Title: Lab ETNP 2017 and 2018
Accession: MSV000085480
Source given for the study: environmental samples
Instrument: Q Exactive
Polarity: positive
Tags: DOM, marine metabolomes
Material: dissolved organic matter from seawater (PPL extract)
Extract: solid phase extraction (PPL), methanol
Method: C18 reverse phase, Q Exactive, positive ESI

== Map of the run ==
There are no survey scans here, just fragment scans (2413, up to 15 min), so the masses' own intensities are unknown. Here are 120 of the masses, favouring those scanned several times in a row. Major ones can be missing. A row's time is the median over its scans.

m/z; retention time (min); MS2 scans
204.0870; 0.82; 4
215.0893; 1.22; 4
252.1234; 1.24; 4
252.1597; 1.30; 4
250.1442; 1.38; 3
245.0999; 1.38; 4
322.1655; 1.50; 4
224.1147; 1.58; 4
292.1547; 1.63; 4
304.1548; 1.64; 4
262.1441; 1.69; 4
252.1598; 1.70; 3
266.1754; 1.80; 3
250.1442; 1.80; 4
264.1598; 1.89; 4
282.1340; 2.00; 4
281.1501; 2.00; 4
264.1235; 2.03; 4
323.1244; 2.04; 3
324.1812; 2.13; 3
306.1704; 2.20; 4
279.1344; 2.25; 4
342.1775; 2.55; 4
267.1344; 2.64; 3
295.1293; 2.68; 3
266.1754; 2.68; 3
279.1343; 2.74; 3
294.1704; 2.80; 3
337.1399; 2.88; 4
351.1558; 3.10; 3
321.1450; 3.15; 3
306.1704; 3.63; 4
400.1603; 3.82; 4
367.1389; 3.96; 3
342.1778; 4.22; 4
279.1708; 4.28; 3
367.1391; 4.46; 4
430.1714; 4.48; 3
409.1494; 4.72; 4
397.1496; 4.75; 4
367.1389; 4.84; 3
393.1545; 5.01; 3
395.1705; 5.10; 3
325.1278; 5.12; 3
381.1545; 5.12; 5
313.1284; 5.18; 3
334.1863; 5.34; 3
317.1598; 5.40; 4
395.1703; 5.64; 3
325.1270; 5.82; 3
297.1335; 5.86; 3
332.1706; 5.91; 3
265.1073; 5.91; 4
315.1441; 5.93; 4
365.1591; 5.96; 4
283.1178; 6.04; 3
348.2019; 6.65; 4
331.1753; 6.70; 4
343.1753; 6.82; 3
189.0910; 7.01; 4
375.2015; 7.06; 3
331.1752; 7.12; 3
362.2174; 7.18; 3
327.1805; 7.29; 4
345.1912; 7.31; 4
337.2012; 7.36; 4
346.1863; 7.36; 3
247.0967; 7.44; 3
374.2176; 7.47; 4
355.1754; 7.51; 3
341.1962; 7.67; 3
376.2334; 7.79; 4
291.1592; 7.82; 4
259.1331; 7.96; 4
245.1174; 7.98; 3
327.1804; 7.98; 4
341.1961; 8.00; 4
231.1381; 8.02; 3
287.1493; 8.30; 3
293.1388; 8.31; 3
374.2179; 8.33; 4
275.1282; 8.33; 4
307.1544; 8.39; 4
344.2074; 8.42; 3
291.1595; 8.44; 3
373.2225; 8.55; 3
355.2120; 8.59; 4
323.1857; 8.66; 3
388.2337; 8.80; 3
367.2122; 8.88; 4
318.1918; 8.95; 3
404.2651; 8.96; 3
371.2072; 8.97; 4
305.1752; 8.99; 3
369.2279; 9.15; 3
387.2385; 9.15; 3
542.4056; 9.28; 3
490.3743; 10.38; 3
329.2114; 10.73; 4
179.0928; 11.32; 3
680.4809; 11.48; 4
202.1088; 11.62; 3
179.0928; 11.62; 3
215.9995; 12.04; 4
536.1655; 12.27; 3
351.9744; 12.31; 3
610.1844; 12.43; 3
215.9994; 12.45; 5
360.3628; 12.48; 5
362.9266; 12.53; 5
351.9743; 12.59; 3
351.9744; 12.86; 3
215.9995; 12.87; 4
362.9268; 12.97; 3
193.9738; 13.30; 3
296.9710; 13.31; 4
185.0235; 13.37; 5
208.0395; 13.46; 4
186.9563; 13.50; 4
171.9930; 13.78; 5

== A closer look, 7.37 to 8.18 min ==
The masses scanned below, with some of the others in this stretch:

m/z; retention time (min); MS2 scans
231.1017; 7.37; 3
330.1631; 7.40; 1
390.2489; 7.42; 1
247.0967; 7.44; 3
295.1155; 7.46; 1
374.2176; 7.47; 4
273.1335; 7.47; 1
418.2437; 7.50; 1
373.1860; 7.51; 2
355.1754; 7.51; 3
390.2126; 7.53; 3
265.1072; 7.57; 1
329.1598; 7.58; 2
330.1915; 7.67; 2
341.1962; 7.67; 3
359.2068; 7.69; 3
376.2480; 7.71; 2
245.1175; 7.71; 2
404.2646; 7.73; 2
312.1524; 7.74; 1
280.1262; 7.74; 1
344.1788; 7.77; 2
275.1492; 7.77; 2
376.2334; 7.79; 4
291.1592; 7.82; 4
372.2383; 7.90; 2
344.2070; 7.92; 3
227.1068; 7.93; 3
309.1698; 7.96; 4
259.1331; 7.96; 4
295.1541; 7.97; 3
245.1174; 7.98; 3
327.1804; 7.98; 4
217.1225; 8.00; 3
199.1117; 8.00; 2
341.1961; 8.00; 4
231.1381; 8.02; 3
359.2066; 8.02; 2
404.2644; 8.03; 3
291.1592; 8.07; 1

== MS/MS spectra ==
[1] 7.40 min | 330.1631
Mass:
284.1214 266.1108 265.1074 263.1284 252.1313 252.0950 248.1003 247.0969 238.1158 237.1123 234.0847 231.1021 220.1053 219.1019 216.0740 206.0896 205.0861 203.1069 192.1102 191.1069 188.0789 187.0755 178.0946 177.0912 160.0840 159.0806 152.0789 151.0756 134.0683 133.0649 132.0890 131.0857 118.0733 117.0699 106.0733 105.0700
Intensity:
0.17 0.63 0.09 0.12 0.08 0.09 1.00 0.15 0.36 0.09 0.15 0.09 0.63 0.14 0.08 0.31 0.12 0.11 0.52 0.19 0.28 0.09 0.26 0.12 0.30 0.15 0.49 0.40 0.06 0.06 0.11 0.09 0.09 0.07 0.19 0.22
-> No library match. No confident formula. Losses from the precursor: C2H6O to 284.1214. Fragments with one fitting formula: 131.0857 C10H11+, 117.0699 C9H9+, 105.0700 C8H9+.

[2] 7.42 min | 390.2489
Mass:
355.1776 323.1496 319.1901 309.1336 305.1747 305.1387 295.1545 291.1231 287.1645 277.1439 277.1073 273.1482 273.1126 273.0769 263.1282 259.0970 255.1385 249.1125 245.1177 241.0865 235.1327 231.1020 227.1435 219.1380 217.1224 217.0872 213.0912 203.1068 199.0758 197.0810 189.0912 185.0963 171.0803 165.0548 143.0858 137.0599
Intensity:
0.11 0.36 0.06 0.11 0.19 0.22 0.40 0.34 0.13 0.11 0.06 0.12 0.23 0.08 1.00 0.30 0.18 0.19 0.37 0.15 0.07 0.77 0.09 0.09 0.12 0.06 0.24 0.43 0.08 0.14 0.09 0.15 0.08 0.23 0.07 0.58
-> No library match. Ranked ion formulas (unconfirmed): C19H36NO7+ 0.10. Fragments with one fitting formula: 143.0858 C11H11+.

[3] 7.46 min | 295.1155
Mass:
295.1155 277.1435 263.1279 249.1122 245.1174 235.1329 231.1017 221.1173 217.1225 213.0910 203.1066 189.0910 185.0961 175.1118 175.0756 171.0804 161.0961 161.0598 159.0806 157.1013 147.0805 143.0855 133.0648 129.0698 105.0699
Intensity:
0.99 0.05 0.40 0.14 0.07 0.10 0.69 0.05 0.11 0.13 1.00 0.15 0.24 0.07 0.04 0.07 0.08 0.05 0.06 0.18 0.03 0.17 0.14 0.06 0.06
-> Ion formula C13H20NaO6+; adduct and structure open. This ion alone may not settle the call.

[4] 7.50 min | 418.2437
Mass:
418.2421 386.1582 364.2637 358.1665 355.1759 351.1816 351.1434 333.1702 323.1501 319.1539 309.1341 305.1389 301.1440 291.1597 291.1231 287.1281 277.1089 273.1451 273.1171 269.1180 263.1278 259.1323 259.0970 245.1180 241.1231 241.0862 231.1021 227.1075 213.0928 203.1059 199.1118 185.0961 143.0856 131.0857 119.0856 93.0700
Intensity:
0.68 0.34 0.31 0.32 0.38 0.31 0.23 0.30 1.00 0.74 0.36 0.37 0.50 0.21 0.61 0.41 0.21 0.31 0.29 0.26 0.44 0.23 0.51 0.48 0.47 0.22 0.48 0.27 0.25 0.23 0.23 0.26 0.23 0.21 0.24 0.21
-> Probably not a sample metabolite as such: calcium adduct ion, CaC15H39N4O5Na+.

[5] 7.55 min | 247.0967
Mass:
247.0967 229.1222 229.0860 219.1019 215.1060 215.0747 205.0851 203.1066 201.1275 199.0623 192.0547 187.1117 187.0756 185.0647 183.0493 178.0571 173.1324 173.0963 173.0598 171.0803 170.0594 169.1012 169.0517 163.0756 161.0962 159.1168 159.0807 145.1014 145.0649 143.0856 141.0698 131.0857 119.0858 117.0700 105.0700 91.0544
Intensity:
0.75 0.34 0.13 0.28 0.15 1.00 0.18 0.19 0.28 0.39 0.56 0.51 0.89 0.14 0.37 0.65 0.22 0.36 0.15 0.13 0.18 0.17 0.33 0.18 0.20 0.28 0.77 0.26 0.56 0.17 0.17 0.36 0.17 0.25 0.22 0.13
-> Ion formula C14H15O4+; adduct and structure open.
Fragment ions:
- 247.0967: C14H15O4+ (precursor)
- 229.0860: C14H13O3+ (loss of H2O)
- 219.1019: C13H15O3+ (loss of CO)
- 203.1066: C13H15O2+ (loss of CO2)
- 187.0756: C12H11O2+ (loss of C2H4O2)
- 173.0963: C12H13O+ (loss of C2H2O3)
- 173.0598: C11H9O2+ (loss of C3H6O2)
- 171.0803: C12H11O+ (loss of C2H4O3)
- 169.1012: C13H13+ (loss of CH2O4)
- 163.0756: C10H11O2+ (loss of C4H4O2)
- 161.0962: C11H13O+ (loss of C3H2O3)
- 159.1168: C12H15+ (loss of C2O4)
- 159.0807: C11H11O+ (loss of C3H4O3)
- 145.1014: C11H13+ (loss of C3H2O4)
- 145.0649: C10H9O+ (loss of C4H6O3)
- 143.0856: C11H11+ (loss of C3H4O4)
- 141.0698: C11H9+ (loss of C3H6O4)
- 131.0857: C10H11+ (loss of C4H4O4)
- 119.0858: C9H11+ (loss of C5H4O4)
- 117.0700: C9H9+ (loss of C5H6O4)
- 105.0700: C8H9+ (loss of C6H6O4)
- 91.0544: C7H7+ (loss of C7H8O4)

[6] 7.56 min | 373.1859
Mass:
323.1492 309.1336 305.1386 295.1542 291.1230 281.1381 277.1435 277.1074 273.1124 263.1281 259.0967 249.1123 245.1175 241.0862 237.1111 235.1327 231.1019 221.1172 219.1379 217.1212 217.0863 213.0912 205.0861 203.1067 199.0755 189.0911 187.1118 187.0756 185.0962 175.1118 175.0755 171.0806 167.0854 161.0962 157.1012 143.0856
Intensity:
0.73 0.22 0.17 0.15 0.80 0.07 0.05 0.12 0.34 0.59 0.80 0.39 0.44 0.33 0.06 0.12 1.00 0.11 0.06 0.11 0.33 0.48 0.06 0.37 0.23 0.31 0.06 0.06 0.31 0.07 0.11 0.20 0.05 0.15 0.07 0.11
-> C18H29O8+; most likely C18H28O8 as [M+H]+. No structure assigned.
Fragment ions:
- 323.1492: C17H23O6+
- 309.1336: C16H21O6+
- 305.1386: C17H21O5+
- 295.1542: C16H23O5+ (loss of C2H6O3)
- 291.1230: C16H19O5+
- 281.1381: C15H21O5+ (loss of C3H8O3)
- 277.1435: C16H21O4+
- 277.1074: C15H17O5+
- 273.1124: C16H17O4+
- 263.1281: C15H19O4+
- 259.0967: C15H15O4+
- 245.1175: C15H17O3+
- 241.0862: C15H13O3+
- 235.1327: C14H19O3+ (loss of C4H10O5)
- 221.1172: C13H17O3+ (loss of C5H12O5)
- 219.1379: C14H19O2+ (loss of C4H10O6)
- 205.0861: C12H13O3+
- 203.1067: C13H15O2+
- 199.0755: C13H11O2+
- 189.0911: C12H13O2+
- 187.1118: C13H15O+
- 187.0756: C12H11O2+
- 185.0962: C13H13O+
- 175.1118: C12H15O+ (loss of C6H14O7)
- 175.0755: C11H11O2+
- 171.0806: C12H11O+
- 167.0854: C13H11+
- 161.0962: C11H13O+
- 157.1012: C12H13+
- 143.0856: C11H11+

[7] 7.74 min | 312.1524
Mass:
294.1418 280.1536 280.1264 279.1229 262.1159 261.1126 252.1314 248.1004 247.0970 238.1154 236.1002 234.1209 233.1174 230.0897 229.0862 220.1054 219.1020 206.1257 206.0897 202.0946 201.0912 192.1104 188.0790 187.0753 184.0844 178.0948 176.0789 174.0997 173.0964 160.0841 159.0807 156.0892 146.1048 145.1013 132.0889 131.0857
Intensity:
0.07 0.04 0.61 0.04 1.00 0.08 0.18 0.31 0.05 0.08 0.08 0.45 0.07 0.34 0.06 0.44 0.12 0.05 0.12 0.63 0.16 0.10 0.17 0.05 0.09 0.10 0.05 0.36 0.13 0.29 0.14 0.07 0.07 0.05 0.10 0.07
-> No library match. No confident formula. Losses from the precursor: CH4O to 280.1264, C2H4O2 to 252.1314. Fragments with one fitting formula: 131.0857 C10H11+.

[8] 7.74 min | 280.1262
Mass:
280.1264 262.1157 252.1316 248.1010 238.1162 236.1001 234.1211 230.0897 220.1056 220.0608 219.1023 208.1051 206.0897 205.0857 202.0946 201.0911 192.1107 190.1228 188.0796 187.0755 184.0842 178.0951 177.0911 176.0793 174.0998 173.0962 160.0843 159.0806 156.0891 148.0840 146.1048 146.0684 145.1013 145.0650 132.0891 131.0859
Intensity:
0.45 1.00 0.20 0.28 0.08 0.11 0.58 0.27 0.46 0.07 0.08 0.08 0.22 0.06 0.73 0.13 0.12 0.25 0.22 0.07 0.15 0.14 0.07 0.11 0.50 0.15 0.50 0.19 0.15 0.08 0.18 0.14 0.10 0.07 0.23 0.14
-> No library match. Ranked ion formulas (unconfirmed): C11H19N3NaO4+ 0.08. Losses from the precursor: H2O to 262.1157, CH4O to 248.1010, CH2O2 to 234.1211, C2H4O2 to 220.1056.

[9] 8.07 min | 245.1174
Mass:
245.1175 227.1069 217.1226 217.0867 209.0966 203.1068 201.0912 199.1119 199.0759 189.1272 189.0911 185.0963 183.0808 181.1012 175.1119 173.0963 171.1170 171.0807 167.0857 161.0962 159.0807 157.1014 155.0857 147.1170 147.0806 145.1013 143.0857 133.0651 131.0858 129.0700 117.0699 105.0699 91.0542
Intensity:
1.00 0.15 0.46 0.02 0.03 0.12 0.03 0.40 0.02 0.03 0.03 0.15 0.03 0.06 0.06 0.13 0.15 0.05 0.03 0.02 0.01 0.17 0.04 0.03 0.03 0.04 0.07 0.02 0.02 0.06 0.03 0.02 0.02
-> Ion formula C15H17O3+; adduct and structure open. Class: Prenol lipids.
Fragment ions:
- 245.1175: C15H17O3+ (precursor)
- 227.1069: C15H15O2+ (loss of H2O)
- 217.1226: C14H17O2+ (loss of CO)
- 217.0867: C13H13O3+ (loss of C2H4)
- 209.0966: C15H13O+ (loss of 2 H2O)
- 203.1068: C13H15O2+ (loss of C2H2O)
- 201.0912: C13H13O2+ (loss of C2H4O)
- 199.1119: C14H15O+ (loss of CH2O2)
- 199.0759: C13H11O2+ (loss of C2H6O)
- 189.1272: C13H17O+ (loss of C2O2)
- 189.0911: C12H13O2+ (loss of C3H4O)
- 185.0963: C13H13O+ (loss of C2H4O2)
- 183.0808: C13H11O+ (loss of C2H6O2)
- 181.1012: C14H13+ (loss of CH2O2 + H2O)
- 175.1119: C12H15O+ (loss of C3H2O2)
- 173.0963: C12H13O+ (loss of C3H4O2)
- 171.1170: C13H15+ (loss of C2H2O3)
- 171.0807: C12H11O+ (loss of C3H6O2)
- 167.0857: C13H11+ (loss of C2H6O3)
- 161.0962: C11H13O+ (loss of C4H4O2)
- 157.1014: C12H13+ (loss of C3H4O3)
- 155.0857: C12H11+ (loss of C3H6O3)
- 147.1170: C11H15+ (loss of C4H2O3)
- 147.0806: C10H11O+ (loss of C5H6O2)
- 145.1013: C11H13+ (loss of C4H4O3)
- 143.0857: C11H11+ (loss of C4H6O3)
- 133.0651: C9H9O+ (loss of C6H8O2)
- 131.0858: C10H11+ (loss of C5H6O3)
- 129.0700: C10H9+ (loss of C5H8O3)
- 117.0699: C9H9+ (loss of C6H8O3)
- 105.0699: C8H9+ (loss of C7H8O3)
- 91.0542: C7H7+ (loss of C8H10O3)

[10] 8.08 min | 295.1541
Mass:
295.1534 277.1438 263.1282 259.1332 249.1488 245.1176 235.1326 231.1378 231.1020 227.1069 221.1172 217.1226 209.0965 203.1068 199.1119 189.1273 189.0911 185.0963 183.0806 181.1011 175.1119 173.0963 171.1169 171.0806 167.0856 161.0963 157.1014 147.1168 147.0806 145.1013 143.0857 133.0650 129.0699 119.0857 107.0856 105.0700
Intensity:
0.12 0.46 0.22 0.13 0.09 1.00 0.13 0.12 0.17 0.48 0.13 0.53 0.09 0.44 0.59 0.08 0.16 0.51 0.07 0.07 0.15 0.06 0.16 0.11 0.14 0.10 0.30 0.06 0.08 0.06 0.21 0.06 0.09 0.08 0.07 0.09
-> C16H23O5+; most likely C16H22O5 as [M+H]+. No structure assigned.
Fragment ions:
- 295.1534: C16H23O5+ (precursor)
- 277.1438: C16H21O4+ (loss of H2O)
- 263.1282: C15H19O4+ (loss of CH4O)
- 259.1332: C16H19O3+ (loss of 2 H2O)
- 249.1488: C15H21O3+ (loss of CH2O2)
- 245.1176: C15H17O3+
- 235.1326: C14H19O3+ (loss of C2H4O2)
- 231.1378: C15H19O2+ (loss of CH2O2 + H2O)
- 231.1020: C14H15O3+
- 227.1069: C15H15O2+
- 221.1172: C13H17O3+ (loss of C3H6O2)
- 217.1226: C14H17O2+ (loss of C2H6O3)
- 209.0965: C15H13O+
- 203.1068: C13H15O2+ (loss of C3H8O3)
- 199.1119: C14H15O+
- 189.1273: C13H17O+ (loss of C3H6O4)
- 189.0911: C12H13O2+ (loss of C4H10O3)
- 185.0963: C13H13O+
- 183.0806: C13H11O+
- 181.1011: C14H13+
- 175.1119: C12H15O+ (loss of C4H8O4)
- 173.0963: C12H13O+ (loss of C4H10O4)
- 171.1169: C13H15+ (loss of C3H8O5)
- 167.0856: C13H11+
- 161.0963: C11H13O+ (loss of C5H10O4)
- 157.1014: C12H13+ (loss of C4H10O5)
- 147.1168: C11H15+ (loss of C5H8O5)
- 147.0806: C10H11O+ (loss of C6H12O4)
- 145.1013: C11H13+ (loss of C5H10O5)
- 143.0857: C11H11+ (loss of C5H12O5)
- 133.0650: C9H9O+ (loss of C7H14O4)
- 129.0699: C10H9+ (loss of C6H14O5)
- 119.0857: C9H11+ (loss of C7H12O5)
- 107.0856: C8H11+ (loss of C8H12O5)
- 105.0700: C8H9+ (loss of C8H14O5)
Structure candidates for C16H22O5 [M+H]+, most likely first:
- 5% C=C1C(=O)OC2C1CCC(C)=C(CCC(=O)OC)C2(C)O
- 5% C=C1C(=O)OC2C1CCC(C)C1(O)C(OC)CC(=O)C21C
- 90% something else

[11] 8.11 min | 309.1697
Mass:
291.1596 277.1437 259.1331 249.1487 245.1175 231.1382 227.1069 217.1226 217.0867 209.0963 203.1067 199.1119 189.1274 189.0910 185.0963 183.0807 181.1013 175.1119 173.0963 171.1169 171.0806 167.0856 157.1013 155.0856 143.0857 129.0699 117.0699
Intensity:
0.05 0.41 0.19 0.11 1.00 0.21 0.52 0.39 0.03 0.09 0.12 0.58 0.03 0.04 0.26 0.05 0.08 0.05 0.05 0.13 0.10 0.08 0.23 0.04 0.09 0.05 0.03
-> Ion formula C17H25O5+; adduct and structure open.
Fragment ions:
- 291.1596: C17H23O4+ (loss of H2O)
- 277.1437: C16H21O4+ (loss of CH4O)
- 259.1331: C16H19O3+
- 249.1487: C15H21O3+ (loss of C2H4O2)
- 245.1175: C15H17O3+
- 231.1382: C15H19O2+ (loss of C2H6O3)
- 227.1069: C15H15O2+
- 217.1226: C14H17O2+ (loss of C3H8O3)
- 209.0963: C15H13O+
- 203.1067: C13H15O2+ (loss of C4H10O3)
- 199.1119: C14H15O+
- 181.1013: C14H13+
- 175.1119: C12H15O+ (loss of C5H10O4)
- 173.0963: C12H13O+ (loss of C5H12O4)
- 171.1169: C13H15+ (loss of C4H10O5)
- 167.0856: C13H11+
- 157.1013: C12H13+ (loss of C5H12O5)
- 155.0856: C12H11+
- 143.0857: C11H11+ (loss of C6H14O5)
- 129.0699: C10H9+ (loss of C7H16O5)

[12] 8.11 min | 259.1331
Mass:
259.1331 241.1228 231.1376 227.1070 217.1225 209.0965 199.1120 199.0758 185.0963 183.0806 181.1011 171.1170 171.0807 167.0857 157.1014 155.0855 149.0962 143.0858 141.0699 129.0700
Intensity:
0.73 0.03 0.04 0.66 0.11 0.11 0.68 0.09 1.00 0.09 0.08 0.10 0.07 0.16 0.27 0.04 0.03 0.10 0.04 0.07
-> Ion formula C16H19O3+; adduct and structure open.
Fragment ions:
- 259.1331: C16H19O3+ (precursor)
- 231.1376: C15H19O2+ (loss of CO)
- 227.1070: C15H15O2+ (loss of CH4O)
- 217.1225: C14H17O2+ (loss of C2H2O)
- 209.0965: C15H13O+
- 199.1120: C14H15O+ (loss of C2H4O2)
- 199.0758: C13H11O2+ (loss of C3H8O)
- 185.0963: C13H13O+ (loss of C3H6O2)
- 183.0806: C13H11O+ (loss of C3H8O2)
- 181.1011: C14H13+ (loss of C2H6O3)
- 171.1170: C13H15+ (loss of C3H4O3)
- 171.0807: C12H11O+ (loss of C4H8O2)
- 167.0857: C13H11+ (loss of C3H8O3)
- 157.1014: C12H13+ (loss of C4H6O3)
- 143.0858: C11H11+ (loss of C5H8O3)
- 141.0699: C11H9+ (loss of C5H10O3)
- 129.0700: C10H9+ (loss of C6H10O3)

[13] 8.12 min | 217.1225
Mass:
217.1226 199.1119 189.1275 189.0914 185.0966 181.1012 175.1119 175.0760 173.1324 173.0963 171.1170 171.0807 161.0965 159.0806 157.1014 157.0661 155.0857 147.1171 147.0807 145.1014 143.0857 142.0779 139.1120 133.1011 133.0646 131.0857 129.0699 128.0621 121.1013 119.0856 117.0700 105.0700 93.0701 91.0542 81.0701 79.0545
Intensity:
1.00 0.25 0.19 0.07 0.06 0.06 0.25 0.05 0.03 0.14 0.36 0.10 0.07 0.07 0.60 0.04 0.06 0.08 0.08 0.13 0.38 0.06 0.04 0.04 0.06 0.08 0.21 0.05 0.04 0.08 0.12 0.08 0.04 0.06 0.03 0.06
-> Ion formula C14H17O2+; adduct and structure open.
Fragment ions:
- 217.1226: C14H17O2+ (precursor)
- 199.1119: C14H15O+ (loss of H2O)
- 189.1275: C13H17O+ (loss of CO)
- 189.0914: C12H13O2+ (loss of C2H4)
- 185.0966: C13H13O+ (loss of CH4O)
- 181.1012: C14H13+ (loss of 2 H2O)
- 175.1119: C12H15O+ (loss of C2H2O)
- 175.0760: C11H11O2+ (loss of C3H6)
- 173.1324: C13H17+ (loss of CO2)
- 173.0963: C12H13O+ (loss of C2H4O)
- 171.1170: C13H15+ (loss of CH2O2)
- 171.0807: C12H11O+ (loss of C2H6O)
- 161.0965: C11H13O+ (loss of C3H4O)
- 159.0806: C11H11O+ (loss of C3H6O)
- 157.1014: C12H13+ (loss of C2H4O2)
- 155.0857: C12H11+ (loss of C2H6O2)
- 147.1171: C11H15+ (loss of C3H2O2)
- 147.0807: C10H11O+ (loss of C4H6O)
- 145.1014: C11H13+ (loss of C3H4O2)
- 143.0857: C11H11+ (loss of C3H6O2)
- 133.1011: C10H13+ (loss of C4H4O2)
- 133.0646: C9H9O+ (loss of C5H8O)
- 131.0857: C10H11+ (loss of C4H6O2)
- 129.0699: C10H9+ (loss of C4H8O2)
- 121.1013: C9H13+ (loss of C5H4O2)
- 119.0856: C9H11+ (loss of C5H6O2)
- 117.0700: C9H9+ (loss of C5H8O2)
- 105.0700: C8H9+ (loss of C6H8O2)
- 93.0701: C7H9+ (loss of C7H8O2)
- 91.0542: C7H7+ (loss of C7H10O2)
- 81.0701: C6H9+ (loss of C8H8O2)
- 79.0545: C6H7+ (loss of C8H10O2)

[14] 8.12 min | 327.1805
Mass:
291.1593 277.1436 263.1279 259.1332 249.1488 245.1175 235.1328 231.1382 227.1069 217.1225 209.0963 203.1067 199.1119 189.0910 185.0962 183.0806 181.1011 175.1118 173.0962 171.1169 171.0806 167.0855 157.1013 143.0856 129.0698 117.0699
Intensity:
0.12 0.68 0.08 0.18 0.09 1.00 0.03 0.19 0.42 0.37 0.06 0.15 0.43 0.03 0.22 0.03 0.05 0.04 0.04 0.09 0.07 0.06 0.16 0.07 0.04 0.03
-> Ion formula C17H27O6+; adduct and structure open.
Fragment ions:
- 291.1593: C17H23O4+ (loss of 2 H2O)
- 277.1436: C16H21O4+
- 263.1279: C15H19O4+
- 259.1332: C16H19O3+
- 249.1488: C15H21O3+ (loss of C2H6O3)
- 245.1175: C15H17O3+
- 231.1382: C15H19O2+
- 227.1069: C15H15O2+
- 217.1225: C14H17O2+
- 209.0963: C15H13O+
- 199.1119: C14H15O+
- 181.1011: C14H13+
- 175.1118: C12H15O+ (loss of C5H12O5)
- 171.1169: C13H15+
- 171.0806: C12H11O+
- 167.0855: C13H11+
- 157.1013: C12H13+
- 143.0856: C11H11+

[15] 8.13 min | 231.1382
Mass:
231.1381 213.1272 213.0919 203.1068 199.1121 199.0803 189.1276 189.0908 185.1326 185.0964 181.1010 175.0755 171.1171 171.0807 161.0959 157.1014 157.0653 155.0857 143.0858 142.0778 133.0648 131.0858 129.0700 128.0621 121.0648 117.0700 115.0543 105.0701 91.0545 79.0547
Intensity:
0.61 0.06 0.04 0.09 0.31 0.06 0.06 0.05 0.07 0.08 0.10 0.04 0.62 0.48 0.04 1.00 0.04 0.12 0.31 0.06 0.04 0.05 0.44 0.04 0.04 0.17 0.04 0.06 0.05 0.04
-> Ion formula C15H19O2+; adduct and structure open.
Fragment ions:
- 231.1381: C15H19O2+ (precursor)
- 213.1272: C15H17O+ (loss of H2O)
- 203.1068: C13H15O2+ (loss of C2H4)
- 199.1121: C14H15O+ (loss of CH4O)
- 189.1276: C13H17O+ (loss of C2H2O)
- 189.0908: C12H13O2+ (loss of C3H6)
- 185.1326: C14H17+ (loss of CH2O2)
- 185.0964: C13H13O+ (loss of C2H6O)
- 181.1010: C14H13+
- 171.1171: C13H15+ (loss of C2H4O2)
- 171.0807: C12H11O+ (loss of C3H8O)
- 157.1014: C12H13+ (loss of C3H6O2)
- 155.0857: C12H11+ (loss of C3H8O2)
- 143.0858: C11H11+ (loss of C4H8O2)
- 131.0858: C10H11+ (loss of C5H8O2)
- 129.0700: C10H9+ (loss of C5H10O2)
- 117.0700: C9H9+ (loss of C6H10O2)
- 105.0701: C8H9+ (loss of C7H10O2)
- 91.0545: C7H7+ (loss of C8H12O2)
- 79.0547: C6H7+ (loss of C9H12O2)

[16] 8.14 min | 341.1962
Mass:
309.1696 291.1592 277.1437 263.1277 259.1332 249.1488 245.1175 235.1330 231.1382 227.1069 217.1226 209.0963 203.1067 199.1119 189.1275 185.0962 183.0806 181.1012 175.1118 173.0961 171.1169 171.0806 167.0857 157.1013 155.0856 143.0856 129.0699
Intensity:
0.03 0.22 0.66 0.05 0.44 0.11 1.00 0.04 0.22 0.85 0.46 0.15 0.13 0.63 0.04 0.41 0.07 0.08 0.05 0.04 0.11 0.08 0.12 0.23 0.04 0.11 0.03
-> C18H29O6+; most likely C18H28O6 as [M+H]+. No structure assigned.
Fragment ions:
- 291.1592: C17H23O4+
- 277.1437: C16H21O4+
- 263.1277: C15H19O4+
- 259.1332: C16H19O3+
- 249.1488: C15H21O3+ (loss of C3H8O3)
- 245.1175: C15H17O3+
- 235.1330: C14H19O3+ (loss of C4H10O3)
- 231.1382: C15H19O2+
- 227.1069: C15H15O2+
- 209.0963: C15H13O+
- 185.0962: C13H13O+
- 183.0806: C13H11O+
- 181.1012: C14H13+
- 175.1118: C12H15O+ (loss of C6H14O5)
- 171.1169: C13H15+
- 171.0806: C12H11O+
- 167.0857: C13H11+
- 157.1013: C12H13+
- 155.0856: C12H11+
- 143.0856: C11H11+

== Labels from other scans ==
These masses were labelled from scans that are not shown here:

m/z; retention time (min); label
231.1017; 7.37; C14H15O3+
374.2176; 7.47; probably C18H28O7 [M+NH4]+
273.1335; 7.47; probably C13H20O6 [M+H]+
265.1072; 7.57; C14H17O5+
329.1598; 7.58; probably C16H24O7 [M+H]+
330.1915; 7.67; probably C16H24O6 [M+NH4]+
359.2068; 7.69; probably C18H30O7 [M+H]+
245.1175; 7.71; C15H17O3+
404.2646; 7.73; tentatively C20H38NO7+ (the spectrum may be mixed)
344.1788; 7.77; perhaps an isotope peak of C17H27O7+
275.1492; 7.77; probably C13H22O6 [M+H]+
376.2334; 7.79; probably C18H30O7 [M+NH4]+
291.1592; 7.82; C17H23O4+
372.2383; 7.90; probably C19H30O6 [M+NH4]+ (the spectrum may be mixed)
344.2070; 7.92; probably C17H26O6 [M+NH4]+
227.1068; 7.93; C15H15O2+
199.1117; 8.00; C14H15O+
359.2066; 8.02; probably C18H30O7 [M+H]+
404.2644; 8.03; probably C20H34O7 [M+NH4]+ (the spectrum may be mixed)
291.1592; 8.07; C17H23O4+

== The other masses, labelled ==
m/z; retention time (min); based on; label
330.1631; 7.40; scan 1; unassigned
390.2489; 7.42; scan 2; unassigned
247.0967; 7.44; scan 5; C14H15O4+
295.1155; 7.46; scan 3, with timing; probably [M+Na]+ of the molecule that gives 273.1335 (C13H20O6)
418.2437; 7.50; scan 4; probably a calcium adduct ion
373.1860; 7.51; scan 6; probably C18H28O8 [M+H]+
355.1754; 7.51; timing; probably [M+H-H2O]+ of the molecule that gives 373.1860 (C18H28O8)
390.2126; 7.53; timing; probably [M+NH4]+ of the molecule that gives 373.1860 (C18H28O8)
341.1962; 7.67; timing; probably [M+H-H2O]+ of the molecule that gives 359.2068 (C18H30O7)
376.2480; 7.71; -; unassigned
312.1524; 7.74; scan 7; unassigned
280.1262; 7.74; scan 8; unassigned
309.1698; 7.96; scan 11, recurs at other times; C17H25O5+ (perhaps background, or a peak's tail)
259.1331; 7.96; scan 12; C16H19O3+
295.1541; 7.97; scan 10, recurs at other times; probably C16H22O5 [M+H]+ (perhaps background, or a peak's tail)
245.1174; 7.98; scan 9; C15H17O3+
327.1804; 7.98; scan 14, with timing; probably [M+H]+ of the molecule that gives 344.2070 (C17H26O6)
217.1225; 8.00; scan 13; C14H17O2+
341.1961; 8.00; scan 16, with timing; probably [M+H-H2O]+ of the molecule that gives 359.2066 (C18H30O7)
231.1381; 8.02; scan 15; C15H19O2+

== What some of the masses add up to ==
- At 7.47 min, 2 masses probably come from one molecule, C13H20O6: 273.1335 [M+H]+ and 295.1155 [M+Na]+.
- At 7.51 min, 3 masses probably come from one molecule, C18H28O8: 373.1860 [M+H]+, 390.2126 [M+NH4]+ and 355.1754 [M+H-H2O]+.
- At 7.69 min, 2 masses probably come from one molecule, C18H30O7: 359.2068 [M+H]+ and 341.1962 [M+H-H2O]+.
- At 7.92 min, 2 masses probably come from one molecule, C17H26O6: 344.2070 [M+NH4]+ and 327.1804 [M+H]+.
- At 8.02 min, 2 masses probably come from one molecule, C18H30O7: 359.2066 [M+H]+ and 341.1961 [M+H-H2O]+.